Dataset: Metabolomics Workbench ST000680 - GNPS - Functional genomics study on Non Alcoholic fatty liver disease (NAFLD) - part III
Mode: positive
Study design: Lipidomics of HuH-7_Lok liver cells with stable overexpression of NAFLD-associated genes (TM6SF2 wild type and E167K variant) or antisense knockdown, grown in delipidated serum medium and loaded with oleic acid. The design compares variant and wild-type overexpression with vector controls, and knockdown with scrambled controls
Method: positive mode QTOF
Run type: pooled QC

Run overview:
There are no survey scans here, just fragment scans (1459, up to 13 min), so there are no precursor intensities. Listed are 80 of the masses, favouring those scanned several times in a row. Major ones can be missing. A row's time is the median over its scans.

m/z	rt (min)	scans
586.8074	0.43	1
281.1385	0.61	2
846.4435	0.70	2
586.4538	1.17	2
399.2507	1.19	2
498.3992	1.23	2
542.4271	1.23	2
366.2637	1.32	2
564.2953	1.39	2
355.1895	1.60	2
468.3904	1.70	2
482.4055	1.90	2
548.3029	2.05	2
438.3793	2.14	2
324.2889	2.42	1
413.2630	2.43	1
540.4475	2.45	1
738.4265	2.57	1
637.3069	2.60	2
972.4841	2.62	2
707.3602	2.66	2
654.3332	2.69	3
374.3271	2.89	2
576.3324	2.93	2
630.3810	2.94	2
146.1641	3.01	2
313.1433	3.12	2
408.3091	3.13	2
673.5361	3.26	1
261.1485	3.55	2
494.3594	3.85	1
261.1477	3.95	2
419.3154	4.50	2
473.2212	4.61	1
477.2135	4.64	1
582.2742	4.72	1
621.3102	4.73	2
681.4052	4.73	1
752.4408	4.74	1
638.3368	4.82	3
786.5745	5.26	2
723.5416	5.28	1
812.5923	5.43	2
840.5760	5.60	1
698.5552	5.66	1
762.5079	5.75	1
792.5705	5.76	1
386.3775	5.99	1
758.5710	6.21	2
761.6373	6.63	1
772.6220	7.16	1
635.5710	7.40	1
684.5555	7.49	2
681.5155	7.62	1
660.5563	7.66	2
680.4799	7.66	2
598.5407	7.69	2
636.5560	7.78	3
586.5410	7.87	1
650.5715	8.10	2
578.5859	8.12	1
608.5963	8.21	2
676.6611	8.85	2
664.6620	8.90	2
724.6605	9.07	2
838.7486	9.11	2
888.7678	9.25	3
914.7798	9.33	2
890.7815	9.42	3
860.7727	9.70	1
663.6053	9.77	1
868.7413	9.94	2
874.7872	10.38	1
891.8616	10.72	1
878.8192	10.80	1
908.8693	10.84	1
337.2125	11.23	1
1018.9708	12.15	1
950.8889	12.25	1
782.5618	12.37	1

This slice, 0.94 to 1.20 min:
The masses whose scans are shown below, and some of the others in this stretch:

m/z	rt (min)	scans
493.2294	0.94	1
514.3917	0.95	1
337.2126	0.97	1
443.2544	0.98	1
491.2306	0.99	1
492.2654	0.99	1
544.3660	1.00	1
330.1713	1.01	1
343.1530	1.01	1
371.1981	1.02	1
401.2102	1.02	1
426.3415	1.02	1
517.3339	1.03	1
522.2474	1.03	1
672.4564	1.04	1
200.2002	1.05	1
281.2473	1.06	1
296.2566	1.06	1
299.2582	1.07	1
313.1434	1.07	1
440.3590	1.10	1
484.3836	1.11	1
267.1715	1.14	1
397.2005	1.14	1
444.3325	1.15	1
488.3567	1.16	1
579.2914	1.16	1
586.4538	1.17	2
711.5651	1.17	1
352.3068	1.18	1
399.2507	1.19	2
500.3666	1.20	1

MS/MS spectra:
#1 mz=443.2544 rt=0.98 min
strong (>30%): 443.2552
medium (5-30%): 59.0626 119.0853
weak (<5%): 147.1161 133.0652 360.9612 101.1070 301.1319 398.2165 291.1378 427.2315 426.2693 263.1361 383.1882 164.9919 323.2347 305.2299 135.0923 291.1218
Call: Low-mass fragments fit 119.0853 C9H11+, 101.1070 C5H13N2+. No confident formula. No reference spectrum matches.

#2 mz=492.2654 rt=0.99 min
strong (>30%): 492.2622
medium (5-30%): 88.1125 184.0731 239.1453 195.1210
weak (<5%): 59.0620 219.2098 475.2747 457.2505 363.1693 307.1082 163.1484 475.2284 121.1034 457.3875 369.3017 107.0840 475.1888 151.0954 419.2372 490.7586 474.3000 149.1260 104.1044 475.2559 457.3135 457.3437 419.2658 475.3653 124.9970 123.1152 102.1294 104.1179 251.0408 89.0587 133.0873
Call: Low-mass fragments fit 163.1484 C12H19+, 88.1125 C5H14N+. No confident formula. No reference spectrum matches.

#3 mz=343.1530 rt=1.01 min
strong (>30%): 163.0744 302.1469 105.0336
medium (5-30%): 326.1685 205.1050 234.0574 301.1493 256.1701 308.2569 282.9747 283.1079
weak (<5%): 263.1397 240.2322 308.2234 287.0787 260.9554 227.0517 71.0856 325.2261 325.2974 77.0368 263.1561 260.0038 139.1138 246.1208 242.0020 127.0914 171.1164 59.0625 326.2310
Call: [M+H]+ of C20H22O5; a weak lead is Di(propylene glycol) dibenzoate, CC(COCC(C)OC(=O)c1ccccc1)OC(=O)c1ccccc1 or something close to it. A better scan would help confirm this. Confidence 0.67.
Ranked candidates for C20H22O5 [M+H]+: 30% Di(propylene glycol) dibenzoate, CC(COCC(C)OC(=O)c1ccccc1)OC(=O)c1ccccc1; 3% 3-(3-benzoyloxypropoxy)propyl benzoate, O=C(OCCCOCCCOC(=O)c1ccccc1)c1ccccc1; 3% 2-(2-benzoyloxypropoxy)propyl benzoate, CC(COC(=O)c1ccccc1)OCC(C)OC(=O)c1ccccc1; 64% other
Peak assignments: m/z 163.0744 C10H11O2+; m/z 105.0336 C7H5O+

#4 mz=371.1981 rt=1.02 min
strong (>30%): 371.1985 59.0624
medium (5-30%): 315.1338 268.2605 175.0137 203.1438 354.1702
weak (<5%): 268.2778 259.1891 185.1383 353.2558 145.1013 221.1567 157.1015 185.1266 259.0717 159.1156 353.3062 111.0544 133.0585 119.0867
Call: Ion formula C21H27N2O4+; adduct and structure open. Another ion of the same compound would help confirm this.

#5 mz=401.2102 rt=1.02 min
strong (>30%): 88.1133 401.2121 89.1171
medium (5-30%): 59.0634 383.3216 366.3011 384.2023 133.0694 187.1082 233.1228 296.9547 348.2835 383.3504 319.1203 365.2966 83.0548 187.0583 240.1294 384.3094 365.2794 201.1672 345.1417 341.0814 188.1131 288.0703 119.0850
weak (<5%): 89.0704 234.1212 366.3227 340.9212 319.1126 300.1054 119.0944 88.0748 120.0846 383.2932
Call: Low-mass fragments fit 119.0850 C9H11+, 88.1133 C5H14N+. No confident formula. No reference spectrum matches.

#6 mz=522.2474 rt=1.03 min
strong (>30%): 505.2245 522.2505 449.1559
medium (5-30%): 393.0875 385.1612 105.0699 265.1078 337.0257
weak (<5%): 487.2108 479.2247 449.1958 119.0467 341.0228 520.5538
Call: Low-mass fragments fit 105.0699 C8H9+. No confident formula. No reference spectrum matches.

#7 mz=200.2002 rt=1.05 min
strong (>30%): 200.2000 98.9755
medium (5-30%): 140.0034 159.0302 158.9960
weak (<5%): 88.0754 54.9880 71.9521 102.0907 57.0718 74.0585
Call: Ion formula probably C12H26NO+. The call may need more than this one scan.

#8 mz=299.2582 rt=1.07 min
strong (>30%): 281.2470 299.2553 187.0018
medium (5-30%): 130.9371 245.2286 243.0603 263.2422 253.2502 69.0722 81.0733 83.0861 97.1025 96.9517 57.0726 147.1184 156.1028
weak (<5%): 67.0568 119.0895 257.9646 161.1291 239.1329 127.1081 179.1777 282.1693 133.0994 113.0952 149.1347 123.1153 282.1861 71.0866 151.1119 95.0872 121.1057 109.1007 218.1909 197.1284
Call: Ion formula C18H35O3+; adduct and structure open. A better scan would help confirm this.

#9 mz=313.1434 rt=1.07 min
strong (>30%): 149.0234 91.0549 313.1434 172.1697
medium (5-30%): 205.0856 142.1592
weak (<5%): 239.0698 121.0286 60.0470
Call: [M+H]+ of C19H20O4; probably Benzyl butyl phthalate, CCCCOC(=O)c1ccccc1C(=O)OCc1ccccc1 or a near isomer. Confidence 0.80. Class: Benzene and substituted derivatives.
Ranked candidates for C19H20O4 [M+H]+: 47% Benzyl butyl phthalate, CCCCOC(=O)c1ccccc1C(=O)OCc1ccccc1; 53% other
Peak assignments: m/z 313.1434 C19H21O4+ (precursor); m/z 239.0698 C15H11O3+ loss of C4H10O; m/z 205.0856 C12H13O3+; m/z 149.0234 C8H5O3+; m/z 91.0549 C7H7+

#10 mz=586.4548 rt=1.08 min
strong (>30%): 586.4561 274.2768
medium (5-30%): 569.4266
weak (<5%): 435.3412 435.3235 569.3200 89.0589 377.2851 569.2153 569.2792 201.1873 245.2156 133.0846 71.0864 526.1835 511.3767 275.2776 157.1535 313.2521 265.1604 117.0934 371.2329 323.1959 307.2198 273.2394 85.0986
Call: Ion formula probably C29H64NO10+. A better scan would help confirm this.

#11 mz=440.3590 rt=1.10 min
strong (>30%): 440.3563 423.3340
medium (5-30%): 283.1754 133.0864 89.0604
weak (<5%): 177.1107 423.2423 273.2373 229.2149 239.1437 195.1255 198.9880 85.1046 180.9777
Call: [M+NH4]+ of C22H46O7; a weak lead is CCCCCCCCCCOCCOCCOCCOCCOCCOCCO or something close to it. Confidence 0.60. Class: Organooxygen compounds.
Peak assignments: m/z 440.3563 C22H50NO7+ (precursor); m/z 423.3340 C22H47O7+ loss of NH3; m/z 283.1754 C12H27O7+; m/z 133.0864 C6H13O3+; m/z 89.0604 C4H9O2+

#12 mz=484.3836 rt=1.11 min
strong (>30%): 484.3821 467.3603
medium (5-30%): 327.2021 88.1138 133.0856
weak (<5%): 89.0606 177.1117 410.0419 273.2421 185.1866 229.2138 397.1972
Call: [M+NH4]+ of C24H50O8; a weak lead is CCCCCCCCCCOCCOCCOCCOCCOCCOCCOCCO or something close to it. Confidence 0.56. Class: Organooxygen compounds.
Peak assignments: m/z 484.3821 C24H54NO8+ (precursor); m/z 467.3603 C24H51O8+ loss of NH3; m/z 327.2021 C14H31O8+; m/z 177.1117 C8H17O4+; m/z 133.0856 C6H13O3+; m/z 89.0606 C4H9O2+

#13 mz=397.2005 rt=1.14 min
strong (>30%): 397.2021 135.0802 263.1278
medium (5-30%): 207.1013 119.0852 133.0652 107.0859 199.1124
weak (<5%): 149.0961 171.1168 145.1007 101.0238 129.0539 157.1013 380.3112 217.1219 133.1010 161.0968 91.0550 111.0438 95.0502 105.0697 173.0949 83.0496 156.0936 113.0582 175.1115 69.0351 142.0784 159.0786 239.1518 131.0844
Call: Ion formula probably C24H29O5+. Confidence 0.58.
Ranked candidates for C24H30O6 [M+H-H2O]+: 10% Dimethyldibenzylidene sorbitol, Cc1ccc(C2OC3COC(c4ccc(C)c(C)c4)OC3C(C(O)CO)O2)cc1C; 3% Cc1cc(C)cc(C2OC3COC(c4cc(C)cc(C)c4)OC3C(C(O)CO)O2)c1; 87% other
Peak assignments: m/z 397.2021 C24H29O5+ (precursor); m/z 263.1278 C15H19O4+; m/z 217.1219 C14H17O2+; m/z 207.1013 C12H15O3+; m/z 199.1124 C14H15O+; m/z 171.1168 C13H15+; m/z 161.0968 C11H13O+; m/z 157.1013 C12H13+; m/z 149.0961 C10H13O+; m/z 145.1007 C11H13+; m/z 135.0802 C9H11O+; m/z 133.1010 C10H13+; m/z 133.0652 C9H9O+; m/z 129.0539 C6H9O3+; m/z 119.0852 C9H11+; m/z 111.0438 C6H7O2+; m/z 107.0859 C8H11+; m/z 105.0697 C8H9+; m/z 101.0238 C4H5O3+; m/z 95.0502 C6H7O+; m/z 91.0550 C7H7+

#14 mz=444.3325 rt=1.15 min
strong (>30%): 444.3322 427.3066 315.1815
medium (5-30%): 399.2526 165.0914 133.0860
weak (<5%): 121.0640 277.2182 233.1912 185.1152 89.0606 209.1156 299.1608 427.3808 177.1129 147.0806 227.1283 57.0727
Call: [M+NH4]+ of C24H42O6, probably CC(C)(C)CC(C)(C)c1ccc(OCCOCCOCCOCCOCCO)cc1. Confidence 0.77. Class: Benzene and substituted derivatives.
Ranked candidates for C24H42O6 [M+NH4]+: 77% CC(C)(C)CC(C)(C)c1ccc(OCCOCCOCCOCCOCCO)cc1; 23% other
Peak assignments: m/z 444.3322 C24H46NO6+ (precursor); m/z 427.3066 C24H43O6+ loss of NH3; m/z 315.1815 C16H27O6+; m/z 233.1912 C16H25O+; m/z 165.0914 C10H13O2+; m/z 121.0640 C8H9O+

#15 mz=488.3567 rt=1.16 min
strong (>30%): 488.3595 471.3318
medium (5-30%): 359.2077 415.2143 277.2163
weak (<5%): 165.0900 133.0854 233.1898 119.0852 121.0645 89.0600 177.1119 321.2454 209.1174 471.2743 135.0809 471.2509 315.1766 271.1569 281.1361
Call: [M+NH4]+ of C26H46O7, probably CC(C)(C)CC(C)(C)c1ccc(OCCOCCOCCOCCOCCOCCO)cc1. Confidence 0.75. Class: Benzene and substituted derivatives.
Ranked candidates for C26H46O7 [M+NH4]+: 75% CC(C)(C)CC(C)(C)c1ccc(OCCOCCOCCOCCOCCOCCO)cc1; 25% other
Peak assignments: m/z 488.3595 C26H50NO7+ (precursor); m/z 471.3318 C26H47O7+ loss of NH3; m/z 359.2077 C18H31O7+; m/z 233.1898 C16H25O+; m/z 165.0900 C10H13O2+; m/z 121.0645 C8H9O+; m/z 119.0852 C9H11+

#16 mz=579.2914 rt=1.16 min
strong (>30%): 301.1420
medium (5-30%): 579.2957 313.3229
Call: Ion formula C32H44NaO8+; adduct and structure open. A better scan would help confirm this. Confidence 0.93.

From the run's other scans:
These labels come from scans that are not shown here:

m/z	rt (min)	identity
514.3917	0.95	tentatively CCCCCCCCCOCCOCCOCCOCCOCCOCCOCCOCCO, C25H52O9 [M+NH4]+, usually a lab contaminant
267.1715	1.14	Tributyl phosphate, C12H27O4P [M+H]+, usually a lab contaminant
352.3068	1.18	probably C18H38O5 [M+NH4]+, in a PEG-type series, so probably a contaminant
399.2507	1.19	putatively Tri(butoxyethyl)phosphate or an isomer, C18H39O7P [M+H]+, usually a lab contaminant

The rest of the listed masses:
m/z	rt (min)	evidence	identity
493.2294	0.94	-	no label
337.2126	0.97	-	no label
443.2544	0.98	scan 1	no label
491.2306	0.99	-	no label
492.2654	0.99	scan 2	no label
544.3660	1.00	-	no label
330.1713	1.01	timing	probably [M+NH4]+ of the molecule that gives 313.1434 (likely Benzyl butyl phthalate or an isomer), usually a lab contaminant
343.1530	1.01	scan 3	tentatively Di(propylene glycol) dibenzoate or an isomer, C20H22O5 [M+H]+, usually a lab contaminant
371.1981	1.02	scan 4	probably C21H27N2O4+
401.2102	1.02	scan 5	no label
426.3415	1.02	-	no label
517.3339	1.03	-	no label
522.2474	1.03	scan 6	no label
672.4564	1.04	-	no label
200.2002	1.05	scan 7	tentatively C12H26NO+
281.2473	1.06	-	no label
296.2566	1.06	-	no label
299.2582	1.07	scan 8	probably C18H35O3+
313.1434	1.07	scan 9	likely Benzyl butyl phthalate or an isomer, C19H20O4 [M+H]+, usually a lab contaminant
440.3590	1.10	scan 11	tentatively CCCCCCCCCCOCCOCCOCCOCCOCCOCCO or an isomer, C22H46O7 [M+NH4]+, usually a lab contaminant
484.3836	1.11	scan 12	tentatively CCCCCCCCCCOCCOCCOCCOCCOCCOCCOCCO or an isomer, C24H50O8 [M+NH4]+, usually a lab contaminant
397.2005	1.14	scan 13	tentatively C24H29O5+
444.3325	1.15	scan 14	likely CC(C)(C)CC(C)(C)c1ccc(OCCOCCOCCOCCOCCO)cc1, C24H42O6 [M+NH4]+, usually a lab contaminant
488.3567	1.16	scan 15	likely CC(C)(C)CC(C)(C)c1ccc(OCCOCCOCCOCCOCCOCCO)cc1, C26H46O7 [M+NH4]+, usually a lab contaminant
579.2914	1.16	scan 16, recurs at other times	probably C32H44NaO8+ (perhaps background, or a peak's tail)
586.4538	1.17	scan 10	tentatively C29H64NO10+, in a PEG-type series, so probably a contaminant
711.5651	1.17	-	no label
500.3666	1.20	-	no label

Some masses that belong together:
- At 1.07 min, 2 masses probably come from one molecule, likely Benzyl butyl phthalate or an isomer (C19H20O4), usually a lab contaminant: 313.1434 [M+H]+ and 330.1713 [M+NH4]+.